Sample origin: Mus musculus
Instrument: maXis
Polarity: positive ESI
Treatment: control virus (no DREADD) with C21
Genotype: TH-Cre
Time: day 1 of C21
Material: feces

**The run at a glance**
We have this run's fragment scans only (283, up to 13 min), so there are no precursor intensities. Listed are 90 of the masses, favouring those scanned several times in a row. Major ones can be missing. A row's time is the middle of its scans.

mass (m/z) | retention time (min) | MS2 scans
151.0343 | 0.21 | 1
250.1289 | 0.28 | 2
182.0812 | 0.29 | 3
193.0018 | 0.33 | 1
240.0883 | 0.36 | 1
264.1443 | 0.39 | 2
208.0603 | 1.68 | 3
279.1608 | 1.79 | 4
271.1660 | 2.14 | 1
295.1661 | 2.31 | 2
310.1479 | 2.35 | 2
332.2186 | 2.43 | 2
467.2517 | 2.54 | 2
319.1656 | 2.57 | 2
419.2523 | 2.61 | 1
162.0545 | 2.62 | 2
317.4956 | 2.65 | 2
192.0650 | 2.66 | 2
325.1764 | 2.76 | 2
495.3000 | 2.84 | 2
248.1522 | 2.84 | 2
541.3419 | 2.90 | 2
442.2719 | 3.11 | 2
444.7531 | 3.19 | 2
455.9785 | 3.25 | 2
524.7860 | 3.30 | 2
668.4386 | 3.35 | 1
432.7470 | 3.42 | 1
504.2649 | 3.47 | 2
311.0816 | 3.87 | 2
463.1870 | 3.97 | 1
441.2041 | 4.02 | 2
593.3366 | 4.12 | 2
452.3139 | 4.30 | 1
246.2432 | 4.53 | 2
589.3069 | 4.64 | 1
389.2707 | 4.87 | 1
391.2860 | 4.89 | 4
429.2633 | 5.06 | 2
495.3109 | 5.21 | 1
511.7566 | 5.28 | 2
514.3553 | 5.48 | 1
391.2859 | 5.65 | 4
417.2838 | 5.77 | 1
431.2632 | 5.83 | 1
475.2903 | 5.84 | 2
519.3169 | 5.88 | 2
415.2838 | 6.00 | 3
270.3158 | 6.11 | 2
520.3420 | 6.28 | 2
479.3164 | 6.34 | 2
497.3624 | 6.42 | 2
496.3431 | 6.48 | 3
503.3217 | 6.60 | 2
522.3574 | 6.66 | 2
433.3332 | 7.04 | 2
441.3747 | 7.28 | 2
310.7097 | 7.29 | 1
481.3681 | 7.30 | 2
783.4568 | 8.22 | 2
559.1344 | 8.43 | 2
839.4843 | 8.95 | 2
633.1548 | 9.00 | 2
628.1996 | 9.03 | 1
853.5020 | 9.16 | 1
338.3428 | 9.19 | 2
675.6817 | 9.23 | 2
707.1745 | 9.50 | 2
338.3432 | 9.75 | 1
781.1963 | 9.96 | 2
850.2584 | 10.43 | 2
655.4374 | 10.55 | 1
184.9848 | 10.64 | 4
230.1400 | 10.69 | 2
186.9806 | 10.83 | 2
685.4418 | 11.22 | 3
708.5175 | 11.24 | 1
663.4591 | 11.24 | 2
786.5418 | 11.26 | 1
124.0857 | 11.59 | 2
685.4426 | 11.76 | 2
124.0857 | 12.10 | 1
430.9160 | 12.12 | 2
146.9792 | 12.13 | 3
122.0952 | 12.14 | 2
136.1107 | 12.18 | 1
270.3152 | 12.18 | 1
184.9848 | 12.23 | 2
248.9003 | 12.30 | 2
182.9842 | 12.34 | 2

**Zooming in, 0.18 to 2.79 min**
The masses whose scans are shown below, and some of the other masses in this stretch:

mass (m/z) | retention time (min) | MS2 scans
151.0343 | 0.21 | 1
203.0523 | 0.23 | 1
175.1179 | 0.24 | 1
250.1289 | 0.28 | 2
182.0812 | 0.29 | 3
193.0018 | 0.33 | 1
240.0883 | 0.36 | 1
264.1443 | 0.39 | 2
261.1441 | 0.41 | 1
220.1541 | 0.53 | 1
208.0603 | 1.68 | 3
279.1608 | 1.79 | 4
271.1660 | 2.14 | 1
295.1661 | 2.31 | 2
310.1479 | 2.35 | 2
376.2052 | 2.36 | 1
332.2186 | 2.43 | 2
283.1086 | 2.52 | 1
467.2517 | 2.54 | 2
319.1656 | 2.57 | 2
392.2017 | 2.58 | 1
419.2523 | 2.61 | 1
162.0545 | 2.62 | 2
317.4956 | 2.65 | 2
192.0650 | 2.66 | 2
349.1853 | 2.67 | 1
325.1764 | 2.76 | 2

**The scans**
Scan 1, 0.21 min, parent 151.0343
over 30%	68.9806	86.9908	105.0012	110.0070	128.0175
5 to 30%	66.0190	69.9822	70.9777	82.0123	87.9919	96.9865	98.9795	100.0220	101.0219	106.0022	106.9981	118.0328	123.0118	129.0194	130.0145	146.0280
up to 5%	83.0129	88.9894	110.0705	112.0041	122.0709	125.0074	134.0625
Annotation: Likely magnesium adduct ion: MgC5H7N2O2+. Estimated probability 0.53.

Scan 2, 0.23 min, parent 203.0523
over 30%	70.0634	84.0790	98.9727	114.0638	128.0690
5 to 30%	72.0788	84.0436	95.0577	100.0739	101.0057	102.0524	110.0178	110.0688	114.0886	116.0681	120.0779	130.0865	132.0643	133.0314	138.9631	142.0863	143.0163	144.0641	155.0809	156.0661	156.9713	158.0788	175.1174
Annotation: By mass alone: 84.0436 C4H6NO+. Commonly read as 84.0436 (glutamate or glutamine fragment), though other structures fit. No confident formula. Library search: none.

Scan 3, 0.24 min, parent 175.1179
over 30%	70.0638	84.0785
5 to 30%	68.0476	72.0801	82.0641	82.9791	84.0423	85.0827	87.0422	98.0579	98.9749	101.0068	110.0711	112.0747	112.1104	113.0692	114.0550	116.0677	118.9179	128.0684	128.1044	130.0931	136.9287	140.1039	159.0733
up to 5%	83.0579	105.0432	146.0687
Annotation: By mass alone: 113.0692 C5H9N2O+, 112.1104 C7H14N+, 82.0641 C5H8N+, 72.0801 C4H10N+, 70.0638 C4H8N+. Commonly read as 70.0638 (proline immonium), though other structures fit. No confident formula. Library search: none.

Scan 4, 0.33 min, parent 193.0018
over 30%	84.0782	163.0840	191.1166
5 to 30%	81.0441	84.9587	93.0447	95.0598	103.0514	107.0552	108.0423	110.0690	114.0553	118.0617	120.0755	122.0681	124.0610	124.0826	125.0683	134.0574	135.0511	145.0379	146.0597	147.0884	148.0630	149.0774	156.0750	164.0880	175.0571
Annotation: By mass alone: 81.0441 C4H5N2+. No confident formula. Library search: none.

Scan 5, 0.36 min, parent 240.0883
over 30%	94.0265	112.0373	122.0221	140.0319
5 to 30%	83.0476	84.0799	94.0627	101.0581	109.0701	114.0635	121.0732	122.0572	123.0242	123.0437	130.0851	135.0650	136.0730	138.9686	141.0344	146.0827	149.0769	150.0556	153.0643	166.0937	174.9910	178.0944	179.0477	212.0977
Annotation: By mass alone: 130.0851 C6H12NO2+, 84.0799 C5H10N+. Formula candidates: C11H14NO5+, score 0.50. Top candidate: [M+H]+ of C11H13NO5. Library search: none.

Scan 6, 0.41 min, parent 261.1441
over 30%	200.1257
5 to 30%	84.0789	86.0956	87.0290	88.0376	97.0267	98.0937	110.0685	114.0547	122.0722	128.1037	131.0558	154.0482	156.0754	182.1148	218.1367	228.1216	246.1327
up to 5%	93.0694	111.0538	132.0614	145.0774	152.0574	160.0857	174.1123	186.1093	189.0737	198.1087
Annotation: Best ion formula, uncertain: C11H21N2O5+. Estimated probability 0.86.

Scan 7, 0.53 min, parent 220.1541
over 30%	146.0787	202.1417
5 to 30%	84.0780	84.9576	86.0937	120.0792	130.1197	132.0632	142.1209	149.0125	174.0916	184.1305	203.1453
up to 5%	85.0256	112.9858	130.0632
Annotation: Mass differences fit 2 H2O to 184.1305. Tentatively Miglustat, CCCCN1CC(O)C(O)C(O)C1CO (C10H21NO4, [M+H]+). Estimated probability 0.50.
Candidates for C10H21NO4 [M+H]+, with the chance of each: 0.50 Miglustat, CCCCN1CC(O)C(O)C(O)C1CO | 0.04 CCCCCN1CC(O)C(O)C(O)C1O (in silico) | 0.46 not listed

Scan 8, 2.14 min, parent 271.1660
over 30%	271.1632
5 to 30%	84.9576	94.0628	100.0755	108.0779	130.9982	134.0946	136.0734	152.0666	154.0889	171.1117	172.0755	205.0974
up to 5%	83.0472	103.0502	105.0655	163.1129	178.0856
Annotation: Best ion formula, uncertain: C13H23N2O4+. This scan alone may not settle the call.

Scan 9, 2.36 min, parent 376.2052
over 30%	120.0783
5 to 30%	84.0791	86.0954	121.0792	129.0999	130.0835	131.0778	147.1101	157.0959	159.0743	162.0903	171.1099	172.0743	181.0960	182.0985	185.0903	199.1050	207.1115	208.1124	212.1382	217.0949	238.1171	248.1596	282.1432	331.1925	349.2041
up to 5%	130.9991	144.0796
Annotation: By mass alone: 159.0743 C6H11N2O3+, 147.1101 C6H15N2O2+, 86.0954 C5H12N+, 84.0791 C5H10N+. No confident formula. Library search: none.

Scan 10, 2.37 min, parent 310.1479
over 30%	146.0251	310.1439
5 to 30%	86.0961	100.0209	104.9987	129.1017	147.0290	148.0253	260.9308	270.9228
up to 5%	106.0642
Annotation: By mass alone: 86.0961 C5H12N+. Formula candidates: C16H24NO3S+, score 0.66. Top candidate: [M+H]+ of C16H23NO3S. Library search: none.

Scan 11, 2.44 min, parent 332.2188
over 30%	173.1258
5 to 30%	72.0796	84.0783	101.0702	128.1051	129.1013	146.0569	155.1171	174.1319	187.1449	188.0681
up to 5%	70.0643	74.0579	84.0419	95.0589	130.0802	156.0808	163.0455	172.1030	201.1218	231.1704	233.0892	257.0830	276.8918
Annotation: Ion C15H30N3O5+, likely [M+H]+ of C15H29N3O5; structure open. Estimated probability 0.96.
Candidates for C15H29N3O5 [M+H]+, with the chance of each: 0.19 Thr-Val-Ile, CCC(C)C(NC(=O)C(NC(=O)C(N)C(C)O)C(C)C)C(=O)O | 0.17 Thr-Val-Leu, CC(C)CC(NC(=O)C(NC(=O)C(N)C(C)O)C(C)C)C(=O)O | 0.64 not listed

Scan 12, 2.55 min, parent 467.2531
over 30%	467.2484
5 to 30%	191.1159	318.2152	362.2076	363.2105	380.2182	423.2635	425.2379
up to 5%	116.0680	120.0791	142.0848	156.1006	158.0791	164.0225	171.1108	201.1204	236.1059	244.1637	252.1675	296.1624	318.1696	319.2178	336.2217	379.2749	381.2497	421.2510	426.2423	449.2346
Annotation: Mass differences fit H2O to 449.2346, C2H2O to 425.2379. By mass alone: 156.1006 C8H14NO2+, 120.0791 C8H10N+. Commonly read as 120.0791 (phenylalanine immonium), though other structures fit. No confident formula. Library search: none.

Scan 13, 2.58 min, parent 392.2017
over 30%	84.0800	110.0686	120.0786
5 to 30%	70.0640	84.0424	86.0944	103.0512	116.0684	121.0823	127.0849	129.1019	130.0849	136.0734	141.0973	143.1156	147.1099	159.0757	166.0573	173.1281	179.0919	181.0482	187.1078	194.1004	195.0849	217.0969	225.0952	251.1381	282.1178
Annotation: By mass alone: 120.0786 C8H10N+, 116.0684 C5H10NO2+, 86.0944 C5H12N+, 84.0800 C5H10N+, 70.0640 C4H8N+. Commonly read as 120.0786 (phenylalanine immonium), 84.0800 (lysine or pipecolate immonium), though other structures fit. No confident formula. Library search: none.

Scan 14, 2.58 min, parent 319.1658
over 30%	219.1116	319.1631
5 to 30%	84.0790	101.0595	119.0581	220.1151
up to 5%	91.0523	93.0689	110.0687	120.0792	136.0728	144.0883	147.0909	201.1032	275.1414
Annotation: Best ion formula, uncertain: C17H23N2O4+. This scan alone may not settle the call. Estimated probability 0.74.

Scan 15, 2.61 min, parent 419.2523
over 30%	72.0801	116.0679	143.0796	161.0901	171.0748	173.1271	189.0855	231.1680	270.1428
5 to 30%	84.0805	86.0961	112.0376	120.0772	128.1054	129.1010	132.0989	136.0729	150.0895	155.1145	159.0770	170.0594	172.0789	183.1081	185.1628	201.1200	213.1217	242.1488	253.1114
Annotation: [M+H]+ of C18H34N4O7; a weak lead is CC(C)CC(NC(=O)C(NC(=O)C(NC(=O)C(N)CO)C(C)O)C(C)C)C(=O)O or something close to it. Estimated probability 0.51.
Candidates for C18H34N4O7 [M+H]+, with the chance of each: 0.22 CC(C)CC(NC(=O)C(NC(=O)C(NC(=O)C(N)CO)C(C)O)C(C)C)C(=O)O | 0.04 CCC(C)C(NC(=O)C(NC(=O)C(NC(=O)C(N)CO)C(C)O)C(C)C)C(=O)O (in silico) | 0.74 not listed

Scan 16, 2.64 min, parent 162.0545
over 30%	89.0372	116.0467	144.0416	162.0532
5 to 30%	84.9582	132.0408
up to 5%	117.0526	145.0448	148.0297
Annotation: Mass differences fit H2O to 144.0416, CH2O2 to 116.0467. Best ion formula, uncertain: C9H8NO2+. This scan alone may not settle the call.

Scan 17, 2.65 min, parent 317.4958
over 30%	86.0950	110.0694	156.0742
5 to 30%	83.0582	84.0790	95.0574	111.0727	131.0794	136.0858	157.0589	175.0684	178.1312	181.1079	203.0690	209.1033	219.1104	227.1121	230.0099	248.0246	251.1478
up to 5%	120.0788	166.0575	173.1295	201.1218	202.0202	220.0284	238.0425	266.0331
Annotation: By mass alone: 110.0694 C5H8N3+, 86.0950 C5H12N+, 84.0790 C5H10N+. Commonly read as 110.0694 (histidine immonium), 86.0950 (leucine or isoleucine immonium), though other structures fit. No confident formula. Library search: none.

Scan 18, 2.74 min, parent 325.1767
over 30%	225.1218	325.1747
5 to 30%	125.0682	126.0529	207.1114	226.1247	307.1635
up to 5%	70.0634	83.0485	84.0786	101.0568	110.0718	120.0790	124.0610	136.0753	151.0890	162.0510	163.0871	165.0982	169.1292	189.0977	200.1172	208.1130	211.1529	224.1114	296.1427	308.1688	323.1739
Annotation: By mass alone: 120.0790 C8H10N+, 83.0485 C5H7O+, 70.0634 C4H8N+. No confident formula. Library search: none.

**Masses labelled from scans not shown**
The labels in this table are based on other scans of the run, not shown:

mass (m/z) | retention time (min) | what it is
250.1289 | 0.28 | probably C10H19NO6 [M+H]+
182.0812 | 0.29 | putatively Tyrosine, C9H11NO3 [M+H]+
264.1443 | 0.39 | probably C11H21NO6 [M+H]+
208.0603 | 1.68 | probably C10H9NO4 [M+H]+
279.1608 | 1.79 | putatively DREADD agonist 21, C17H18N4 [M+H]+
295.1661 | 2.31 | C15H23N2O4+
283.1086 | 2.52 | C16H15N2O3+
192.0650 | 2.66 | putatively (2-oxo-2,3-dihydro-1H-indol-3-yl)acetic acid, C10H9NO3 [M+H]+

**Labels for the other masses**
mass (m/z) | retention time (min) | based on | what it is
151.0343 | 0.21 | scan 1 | probably a magnesium adduct ion
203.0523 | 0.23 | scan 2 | unassigned
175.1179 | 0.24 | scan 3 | unassigned
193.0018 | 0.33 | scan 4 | unassigned
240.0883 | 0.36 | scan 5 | unassigned
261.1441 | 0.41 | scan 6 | tentatively C11H21N2O5+
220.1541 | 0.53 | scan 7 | tentatively Miglustat, C10H21NO4 [M+H]+
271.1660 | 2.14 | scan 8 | tentatively C13H23N2O4+
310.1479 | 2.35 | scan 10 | unassigned
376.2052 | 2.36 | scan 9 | unassigned
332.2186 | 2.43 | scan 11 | probably C15H29N3O5 [M+H]+
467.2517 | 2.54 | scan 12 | unassigned
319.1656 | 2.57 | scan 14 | tentatively C17H23N2O4+
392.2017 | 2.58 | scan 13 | unassigned
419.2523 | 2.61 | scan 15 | tentatively CC(C)CC(NC(=O)C(NC(=O)C(NC(=O)C(N)CO)C(C)O)C(C)C)C(=O)O or an isomer, C18H34N4O7 [M+H]+
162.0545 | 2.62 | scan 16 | tentatively C9H8NO2+
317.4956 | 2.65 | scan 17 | unassigned
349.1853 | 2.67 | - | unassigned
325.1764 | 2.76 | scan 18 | unassigned